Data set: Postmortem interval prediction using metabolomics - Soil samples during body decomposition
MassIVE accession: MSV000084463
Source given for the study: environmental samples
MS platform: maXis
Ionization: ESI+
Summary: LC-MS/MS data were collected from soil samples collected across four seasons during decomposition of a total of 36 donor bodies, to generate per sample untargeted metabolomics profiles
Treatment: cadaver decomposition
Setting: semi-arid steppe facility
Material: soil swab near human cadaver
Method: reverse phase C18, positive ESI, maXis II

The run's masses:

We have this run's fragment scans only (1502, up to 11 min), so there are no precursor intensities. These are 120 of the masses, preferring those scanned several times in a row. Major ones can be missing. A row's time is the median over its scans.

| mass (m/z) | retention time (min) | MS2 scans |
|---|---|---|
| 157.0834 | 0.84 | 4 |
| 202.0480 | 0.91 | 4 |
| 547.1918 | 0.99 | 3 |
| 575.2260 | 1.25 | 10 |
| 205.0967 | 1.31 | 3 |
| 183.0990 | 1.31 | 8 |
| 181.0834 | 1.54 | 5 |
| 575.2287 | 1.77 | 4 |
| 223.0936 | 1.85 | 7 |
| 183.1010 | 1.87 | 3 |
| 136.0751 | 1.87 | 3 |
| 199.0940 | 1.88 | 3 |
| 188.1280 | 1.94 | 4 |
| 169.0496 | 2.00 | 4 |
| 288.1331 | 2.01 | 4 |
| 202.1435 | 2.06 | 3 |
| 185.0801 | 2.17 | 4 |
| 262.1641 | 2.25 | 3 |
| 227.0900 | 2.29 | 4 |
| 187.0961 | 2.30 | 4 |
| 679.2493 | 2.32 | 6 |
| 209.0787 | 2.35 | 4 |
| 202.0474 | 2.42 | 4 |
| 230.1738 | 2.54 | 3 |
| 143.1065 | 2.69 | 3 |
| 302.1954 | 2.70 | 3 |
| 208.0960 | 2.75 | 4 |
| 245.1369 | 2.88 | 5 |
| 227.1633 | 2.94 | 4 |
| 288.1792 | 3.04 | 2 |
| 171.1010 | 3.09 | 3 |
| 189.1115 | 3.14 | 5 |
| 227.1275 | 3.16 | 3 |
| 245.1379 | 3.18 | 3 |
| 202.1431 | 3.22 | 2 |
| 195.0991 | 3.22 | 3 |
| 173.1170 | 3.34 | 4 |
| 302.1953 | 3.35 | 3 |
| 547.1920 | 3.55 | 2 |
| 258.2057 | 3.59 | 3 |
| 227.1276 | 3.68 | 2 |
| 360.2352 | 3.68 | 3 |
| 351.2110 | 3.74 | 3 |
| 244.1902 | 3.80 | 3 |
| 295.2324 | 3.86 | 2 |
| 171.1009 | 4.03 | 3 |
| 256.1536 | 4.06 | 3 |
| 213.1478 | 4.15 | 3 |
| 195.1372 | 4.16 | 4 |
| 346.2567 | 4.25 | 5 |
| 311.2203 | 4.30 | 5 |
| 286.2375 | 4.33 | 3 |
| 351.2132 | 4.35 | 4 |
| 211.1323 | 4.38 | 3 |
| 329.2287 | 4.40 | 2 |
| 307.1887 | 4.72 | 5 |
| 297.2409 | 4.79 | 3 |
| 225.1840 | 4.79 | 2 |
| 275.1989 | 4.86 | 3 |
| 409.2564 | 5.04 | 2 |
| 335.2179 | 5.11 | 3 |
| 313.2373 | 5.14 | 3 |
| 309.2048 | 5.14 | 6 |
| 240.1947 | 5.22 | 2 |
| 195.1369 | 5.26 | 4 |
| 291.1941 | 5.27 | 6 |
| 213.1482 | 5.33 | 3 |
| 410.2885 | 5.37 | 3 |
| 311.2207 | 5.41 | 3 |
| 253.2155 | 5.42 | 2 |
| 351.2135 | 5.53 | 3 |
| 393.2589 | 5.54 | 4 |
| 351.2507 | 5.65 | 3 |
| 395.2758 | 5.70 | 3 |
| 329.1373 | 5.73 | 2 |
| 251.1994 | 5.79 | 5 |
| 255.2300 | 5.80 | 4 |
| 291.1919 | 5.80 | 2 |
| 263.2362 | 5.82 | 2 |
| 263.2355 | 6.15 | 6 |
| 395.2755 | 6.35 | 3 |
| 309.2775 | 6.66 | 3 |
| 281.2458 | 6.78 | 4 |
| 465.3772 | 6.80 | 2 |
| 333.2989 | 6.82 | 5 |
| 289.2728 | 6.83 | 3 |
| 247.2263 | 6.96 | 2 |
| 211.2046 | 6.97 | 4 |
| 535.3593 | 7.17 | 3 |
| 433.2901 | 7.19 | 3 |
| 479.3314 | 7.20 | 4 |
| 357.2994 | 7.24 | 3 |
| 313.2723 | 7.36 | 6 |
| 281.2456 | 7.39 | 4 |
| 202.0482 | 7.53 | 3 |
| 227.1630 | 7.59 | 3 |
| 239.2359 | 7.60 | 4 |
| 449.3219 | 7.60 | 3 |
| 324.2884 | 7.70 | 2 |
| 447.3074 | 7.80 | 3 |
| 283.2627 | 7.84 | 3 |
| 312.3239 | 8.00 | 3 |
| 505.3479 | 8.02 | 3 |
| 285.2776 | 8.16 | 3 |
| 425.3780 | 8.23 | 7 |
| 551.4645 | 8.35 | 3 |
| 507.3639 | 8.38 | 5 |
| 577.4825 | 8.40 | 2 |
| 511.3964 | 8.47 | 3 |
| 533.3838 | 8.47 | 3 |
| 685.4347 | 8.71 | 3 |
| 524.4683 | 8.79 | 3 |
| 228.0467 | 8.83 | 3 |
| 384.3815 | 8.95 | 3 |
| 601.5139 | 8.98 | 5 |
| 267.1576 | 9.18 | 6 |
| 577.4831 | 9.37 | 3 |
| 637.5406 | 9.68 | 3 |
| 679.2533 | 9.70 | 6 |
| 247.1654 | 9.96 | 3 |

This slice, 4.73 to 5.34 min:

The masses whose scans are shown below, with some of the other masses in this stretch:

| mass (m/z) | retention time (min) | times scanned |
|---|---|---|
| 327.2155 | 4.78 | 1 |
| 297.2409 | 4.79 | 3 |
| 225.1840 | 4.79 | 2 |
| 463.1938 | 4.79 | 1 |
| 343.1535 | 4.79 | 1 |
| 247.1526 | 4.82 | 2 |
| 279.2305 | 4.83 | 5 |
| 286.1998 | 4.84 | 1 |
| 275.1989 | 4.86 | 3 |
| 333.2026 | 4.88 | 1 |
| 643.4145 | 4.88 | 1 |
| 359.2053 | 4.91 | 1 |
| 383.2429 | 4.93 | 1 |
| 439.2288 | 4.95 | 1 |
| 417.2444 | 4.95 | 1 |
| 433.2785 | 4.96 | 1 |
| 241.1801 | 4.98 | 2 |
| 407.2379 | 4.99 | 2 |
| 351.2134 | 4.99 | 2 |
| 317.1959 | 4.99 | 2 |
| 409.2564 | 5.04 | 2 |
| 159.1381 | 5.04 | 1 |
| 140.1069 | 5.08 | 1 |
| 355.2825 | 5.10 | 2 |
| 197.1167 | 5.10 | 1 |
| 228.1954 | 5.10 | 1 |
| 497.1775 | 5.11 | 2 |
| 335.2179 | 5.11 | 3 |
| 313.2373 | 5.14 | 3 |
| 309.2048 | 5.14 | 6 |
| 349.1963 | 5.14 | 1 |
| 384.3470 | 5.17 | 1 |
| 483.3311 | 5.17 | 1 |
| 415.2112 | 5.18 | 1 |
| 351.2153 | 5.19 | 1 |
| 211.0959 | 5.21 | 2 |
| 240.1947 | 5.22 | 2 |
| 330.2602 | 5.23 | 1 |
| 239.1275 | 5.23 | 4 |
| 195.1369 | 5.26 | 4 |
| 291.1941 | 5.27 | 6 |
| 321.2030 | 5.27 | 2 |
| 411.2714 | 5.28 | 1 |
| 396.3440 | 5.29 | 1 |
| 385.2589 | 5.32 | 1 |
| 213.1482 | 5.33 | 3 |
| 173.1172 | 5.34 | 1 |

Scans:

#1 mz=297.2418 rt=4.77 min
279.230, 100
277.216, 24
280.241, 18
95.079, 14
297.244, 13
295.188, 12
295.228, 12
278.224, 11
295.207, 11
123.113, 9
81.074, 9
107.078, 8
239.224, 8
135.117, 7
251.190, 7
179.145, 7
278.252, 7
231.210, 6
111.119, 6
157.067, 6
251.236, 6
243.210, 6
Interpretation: Best ion formula, uncertain: C18H33O3+. Estimated probability 0.81.

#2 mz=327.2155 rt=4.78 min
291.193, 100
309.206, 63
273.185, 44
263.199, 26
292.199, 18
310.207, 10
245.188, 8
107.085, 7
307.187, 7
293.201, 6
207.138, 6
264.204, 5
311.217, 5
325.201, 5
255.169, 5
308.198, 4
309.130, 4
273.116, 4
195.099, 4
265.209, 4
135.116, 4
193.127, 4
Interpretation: The ion is C18H31O5+. Estimated probability 0.98.

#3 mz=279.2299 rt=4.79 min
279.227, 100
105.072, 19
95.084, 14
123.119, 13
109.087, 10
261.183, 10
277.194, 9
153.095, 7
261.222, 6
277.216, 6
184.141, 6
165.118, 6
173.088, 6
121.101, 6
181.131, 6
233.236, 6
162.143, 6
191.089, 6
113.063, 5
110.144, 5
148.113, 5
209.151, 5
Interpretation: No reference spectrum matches. Formula: undetermined. Neutral losses: H2O to 261.222.

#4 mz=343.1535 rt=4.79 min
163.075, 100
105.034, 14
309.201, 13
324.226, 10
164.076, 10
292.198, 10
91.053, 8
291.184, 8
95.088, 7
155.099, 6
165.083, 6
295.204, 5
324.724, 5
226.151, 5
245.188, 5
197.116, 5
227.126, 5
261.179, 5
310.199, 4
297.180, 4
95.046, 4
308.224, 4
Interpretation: Likely Di(propylene glycol) dibenzoate, CC(COCC(C)OC(=O)c1ccccc1)OC(=O)c1ccccc1 (C20H22O5, [M+H]+). Estimated probability 0.71.
Chance of each structure for C20H22O5 [M+H]+:
Di(propylene glycol) dibenzoate, CC(COCC(C)OC(=O)c1ccccc1)OC(=O)c1ccccc1 (71%)
2-(2-benzoyloxypropoxy)propyl benzoate, CC(COC(=O)c1ccccc1)OCC(C)OC(=O)c1ccccc1 (4%)
other (25%)

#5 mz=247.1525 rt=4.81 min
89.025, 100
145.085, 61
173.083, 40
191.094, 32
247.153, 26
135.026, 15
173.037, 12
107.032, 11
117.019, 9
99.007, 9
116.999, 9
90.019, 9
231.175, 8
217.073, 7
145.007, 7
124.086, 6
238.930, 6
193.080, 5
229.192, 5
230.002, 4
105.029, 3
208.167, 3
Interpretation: Likely formula C12H22O5 ([M+H]+, ion C12H23O5+). This scan alone may not settle the call. Estimated probability 0.93.
Chance of each structure for C12H22O5 [M+H]+:
dibutyl (s)-malate, CCCCOC(=O)CC(O)C(=O)OCCCC (17%)
butyl 2-(2-butoxy-2-oxoethoxy)acetate, CCCCOC(=O)COCC(=O)OCCCC (5%)
other (78%)

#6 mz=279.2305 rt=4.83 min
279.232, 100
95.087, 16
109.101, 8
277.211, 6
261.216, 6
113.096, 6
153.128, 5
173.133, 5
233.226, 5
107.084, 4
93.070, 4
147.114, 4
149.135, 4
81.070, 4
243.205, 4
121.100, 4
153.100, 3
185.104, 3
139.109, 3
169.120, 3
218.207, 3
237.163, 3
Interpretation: Best ion formula, uncertain: C18H31O2+.

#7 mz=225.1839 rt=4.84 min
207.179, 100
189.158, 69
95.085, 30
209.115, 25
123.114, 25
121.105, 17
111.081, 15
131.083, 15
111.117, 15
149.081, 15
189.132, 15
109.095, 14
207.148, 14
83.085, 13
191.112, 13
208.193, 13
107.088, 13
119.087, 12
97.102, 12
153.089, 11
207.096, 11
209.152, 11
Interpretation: Best ion formula, uncertain: C14H25O2+. Much of the strong signal is not assigned to this ion.

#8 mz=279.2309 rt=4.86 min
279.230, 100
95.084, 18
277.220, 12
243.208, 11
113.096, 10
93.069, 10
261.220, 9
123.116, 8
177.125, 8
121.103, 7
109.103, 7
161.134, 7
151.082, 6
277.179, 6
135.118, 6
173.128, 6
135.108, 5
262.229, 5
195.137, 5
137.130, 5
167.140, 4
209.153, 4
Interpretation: The ion is C18H31O2+. Estimated probability 0.96.

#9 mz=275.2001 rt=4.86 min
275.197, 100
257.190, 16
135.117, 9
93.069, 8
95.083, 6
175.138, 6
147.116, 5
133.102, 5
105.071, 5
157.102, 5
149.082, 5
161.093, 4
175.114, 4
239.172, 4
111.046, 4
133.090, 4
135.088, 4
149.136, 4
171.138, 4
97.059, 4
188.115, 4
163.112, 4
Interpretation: The ion is C18H27O2+.

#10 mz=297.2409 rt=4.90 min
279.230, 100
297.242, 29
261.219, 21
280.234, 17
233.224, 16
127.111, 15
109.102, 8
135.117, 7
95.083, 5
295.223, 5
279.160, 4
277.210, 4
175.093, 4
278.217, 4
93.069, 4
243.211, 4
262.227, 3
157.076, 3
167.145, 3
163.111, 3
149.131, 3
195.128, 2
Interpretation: The ion is C18H33O3+. Estimated probability 1.00.

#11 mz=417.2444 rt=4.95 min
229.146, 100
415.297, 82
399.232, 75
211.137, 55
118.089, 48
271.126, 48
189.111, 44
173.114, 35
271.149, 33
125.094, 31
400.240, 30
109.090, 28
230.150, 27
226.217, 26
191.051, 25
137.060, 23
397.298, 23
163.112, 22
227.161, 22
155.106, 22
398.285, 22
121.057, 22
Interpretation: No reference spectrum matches. Formula: undetermined. Neutral losses: H2O to 399.232.

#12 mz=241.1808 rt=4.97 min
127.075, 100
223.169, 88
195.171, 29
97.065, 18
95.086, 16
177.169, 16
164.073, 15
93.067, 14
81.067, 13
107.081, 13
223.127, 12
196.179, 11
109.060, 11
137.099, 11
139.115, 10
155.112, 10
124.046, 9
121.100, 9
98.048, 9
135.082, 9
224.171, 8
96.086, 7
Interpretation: Best ion formula, uncertain: C14H25O3+. Estimated probability 0.58.

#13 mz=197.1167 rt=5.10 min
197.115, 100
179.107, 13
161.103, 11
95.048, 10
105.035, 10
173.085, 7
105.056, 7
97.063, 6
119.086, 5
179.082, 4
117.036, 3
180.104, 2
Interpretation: Likely formula C11H16O3 ([M+H]+, ion C11H17O3+). Estimated probability 0.89.
Chance of each structure for C11H16O3 [M+H]+:
Loliolide, CC1(C)CC(O)CC2(C)OC(=O)C=C12 (45%)
methyl (2R)-2-[(5-oxocyclopenten-1-yl)methyl]butanoate, CCC(CC1=CCCC1=O)C(=O)OC (7%)
C=CCC1OC2CCCOC2CC1=O (3%)
other (45%)

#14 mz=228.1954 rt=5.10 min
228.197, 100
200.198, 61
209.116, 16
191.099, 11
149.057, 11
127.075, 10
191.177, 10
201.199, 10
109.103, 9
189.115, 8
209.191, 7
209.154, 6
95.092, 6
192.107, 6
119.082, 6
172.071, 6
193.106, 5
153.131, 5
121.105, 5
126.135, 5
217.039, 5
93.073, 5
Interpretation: Best ion formula, uncertain: C13H26NO2+.

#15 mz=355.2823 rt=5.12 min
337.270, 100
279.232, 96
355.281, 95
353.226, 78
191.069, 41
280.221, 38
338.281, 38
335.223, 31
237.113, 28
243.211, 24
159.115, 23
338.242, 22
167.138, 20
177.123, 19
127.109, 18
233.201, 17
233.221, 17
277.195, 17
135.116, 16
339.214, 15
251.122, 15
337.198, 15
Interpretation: Best ion formula, uncertain: C21H39O4+.

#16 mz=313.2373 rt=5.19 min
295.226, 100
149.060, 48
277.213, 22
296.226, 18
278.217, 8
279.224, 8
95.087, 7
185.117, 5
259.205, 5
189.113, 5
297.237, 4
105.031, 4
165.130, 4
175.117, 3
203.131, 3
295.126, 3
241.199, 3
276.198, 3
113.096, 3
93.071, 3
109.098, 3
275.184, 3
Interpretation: The ion is C18H33O4+. Estimated probability 1.00.

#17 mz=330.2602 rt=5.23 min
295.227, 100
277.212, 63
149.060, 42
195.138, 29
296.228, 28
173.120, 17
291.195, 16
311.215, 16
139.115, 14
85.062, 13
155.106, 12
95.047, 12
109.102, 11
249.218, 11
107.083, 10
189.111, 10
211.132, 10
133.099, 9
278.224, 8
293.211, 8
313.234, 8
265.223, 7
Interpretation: Best ion formula, uncertain: C18H36NO4+. Much of the strong signal is not assigned to this ion.

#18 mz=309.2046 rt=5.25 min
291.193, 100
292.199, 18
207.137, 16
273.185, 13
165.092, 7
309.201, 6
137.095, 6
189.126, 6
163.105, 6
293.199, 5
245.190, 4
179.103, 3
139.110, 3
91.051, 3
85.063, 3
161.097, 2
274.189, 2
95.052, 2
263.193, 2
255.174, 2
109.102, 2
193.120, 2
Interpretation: Best ion formula, uncertain: C18H29O4+. Estimated probability 0.59.

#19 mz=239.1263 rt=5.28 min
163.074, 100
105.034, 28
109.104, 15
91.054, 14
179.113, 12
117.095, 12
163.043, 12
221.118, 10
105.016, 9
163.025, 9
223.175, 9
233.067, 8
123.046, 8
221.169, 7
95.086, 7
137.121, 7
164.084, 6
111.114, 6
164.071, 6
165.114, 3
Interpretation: Likely formula C13H18O4 ([M+H]+, ion C13H19O4+). Estimated probability 0.75.
Chance of each structure for C13H18O4 [M+H]+:
1-(2-hydroxypropoxy)propan-2-yl benzoate, CC(O)COCC(C)OC(=O)c1ccccc1 (38%)
1-(1-hydroxypropan-2-yloxy)propan-2-yl benzoate, CC(CO)OCC(C)OC(=O)c1ccccc1 (8%)
other (54%)

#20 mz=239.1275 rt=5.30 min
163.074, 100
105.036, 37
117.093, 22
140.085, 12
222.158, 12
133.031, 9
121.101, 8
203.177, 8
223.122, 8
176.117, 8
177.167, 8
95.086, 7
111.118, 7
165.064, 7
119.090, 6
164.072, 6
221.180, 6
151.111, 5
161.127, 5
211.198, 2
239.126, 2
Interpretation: Likely formula C13H18O4 ([M+H]+, ion C13H19O4+). This scan alone may not settle the call. Estimated probability 0.92.

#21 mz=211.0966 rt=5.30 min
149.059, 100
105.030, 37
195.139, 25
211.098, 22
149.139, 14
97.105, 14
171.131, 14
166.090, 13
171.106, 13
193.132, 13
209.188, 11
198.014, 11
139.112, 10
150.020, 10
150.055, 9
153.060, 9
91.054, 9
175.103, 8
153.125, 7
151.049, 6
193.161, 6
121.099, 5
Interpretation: The ion is C11H15O4+. This scan alone may not settle the call. Much of the strong signal is not assigned to this ion.

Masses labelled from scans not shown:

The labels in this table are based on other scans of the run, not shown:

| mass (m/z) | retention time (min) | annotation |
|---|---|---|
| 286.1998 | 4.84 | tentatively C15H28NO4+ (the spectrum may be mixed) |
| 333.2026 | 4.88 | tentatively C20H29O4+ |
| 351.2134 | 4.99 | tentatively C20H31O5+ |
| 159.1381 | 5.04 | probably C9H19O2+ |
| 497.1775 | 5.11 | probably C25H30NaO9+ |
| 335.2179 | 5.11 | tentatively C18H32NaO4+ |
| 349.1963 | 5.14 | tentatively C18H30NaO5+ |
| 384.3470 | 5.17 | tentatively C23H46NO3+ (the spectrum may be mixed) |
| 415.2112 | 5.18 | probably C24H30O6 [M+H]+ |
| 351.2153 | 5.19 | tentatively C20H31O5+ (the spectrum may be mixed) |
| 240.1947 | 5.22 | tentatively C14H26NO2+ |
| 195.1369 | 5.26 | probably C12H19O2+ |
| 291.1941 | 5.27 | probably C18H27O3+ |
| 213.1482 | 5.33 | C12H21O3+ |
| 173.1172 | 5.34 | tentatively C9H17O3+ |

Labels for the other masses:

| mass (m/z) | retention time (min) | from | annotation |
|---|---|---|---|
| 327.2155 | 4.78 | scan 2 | C18H31O5+ |
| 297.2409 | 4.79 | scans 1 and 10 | tentatively C18H33O3+ |
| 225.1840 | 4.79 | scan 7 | tentatively C14H25O2+ (the spectrum may be mixed) |
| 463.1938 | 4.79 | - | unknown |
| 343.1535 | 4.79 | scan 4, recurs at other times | likely Di(propylene glycol) dibenzoate, C20H22O5 [M+H]+, usually a lab contaminant (perhaps background, or a peak's tail) |
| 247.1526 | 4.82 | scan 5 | probably C12H22O5 [M+H]+ |
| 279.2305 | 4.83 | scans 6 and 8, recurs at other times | tentatively C18H31O2+ (perhaps background, or a peak's tail) |
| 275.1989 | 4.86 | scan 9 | probably C18H27O2+ |
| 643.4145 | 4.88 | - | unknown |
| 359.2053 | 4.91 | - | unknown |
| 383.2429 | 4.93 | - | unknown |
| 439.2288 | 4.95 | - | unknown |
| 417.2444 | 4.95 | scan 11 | unknown |
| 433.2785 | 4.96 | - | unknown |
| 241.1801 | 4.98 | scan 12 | tentatively C14H25O3+ |
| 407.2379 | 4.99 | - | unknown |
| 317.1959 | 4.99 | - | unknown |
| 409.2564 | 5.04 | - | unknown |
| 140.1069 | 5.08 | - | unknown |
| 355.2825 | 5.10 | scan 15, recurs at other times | tentatively C21H39O4+ (perhaps background, or a peak's tail) |
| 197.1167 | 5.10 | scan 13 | probably C11H16O3 [M+H]+ |
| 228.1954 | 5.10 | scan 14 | tentatively C13H26NO2+ |
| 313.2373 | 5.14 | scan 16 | C18H33O4+ |
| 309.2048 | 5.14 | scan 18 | tentatively C18H29O4+ |
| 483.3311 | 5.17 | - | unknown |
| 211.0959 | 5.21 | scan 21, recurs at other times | probably C11H15O4+ (the spectrum may be mixed) (perhaps background, or a peak's tail) |
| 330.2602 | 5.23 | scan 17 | tentatively C18H36NO4+ (the spectrum may be mixed) |
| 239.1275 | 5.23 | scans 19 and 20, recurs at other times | probably C13H18O4 [M+H]+ (perhaps background, or a peak's tail) |
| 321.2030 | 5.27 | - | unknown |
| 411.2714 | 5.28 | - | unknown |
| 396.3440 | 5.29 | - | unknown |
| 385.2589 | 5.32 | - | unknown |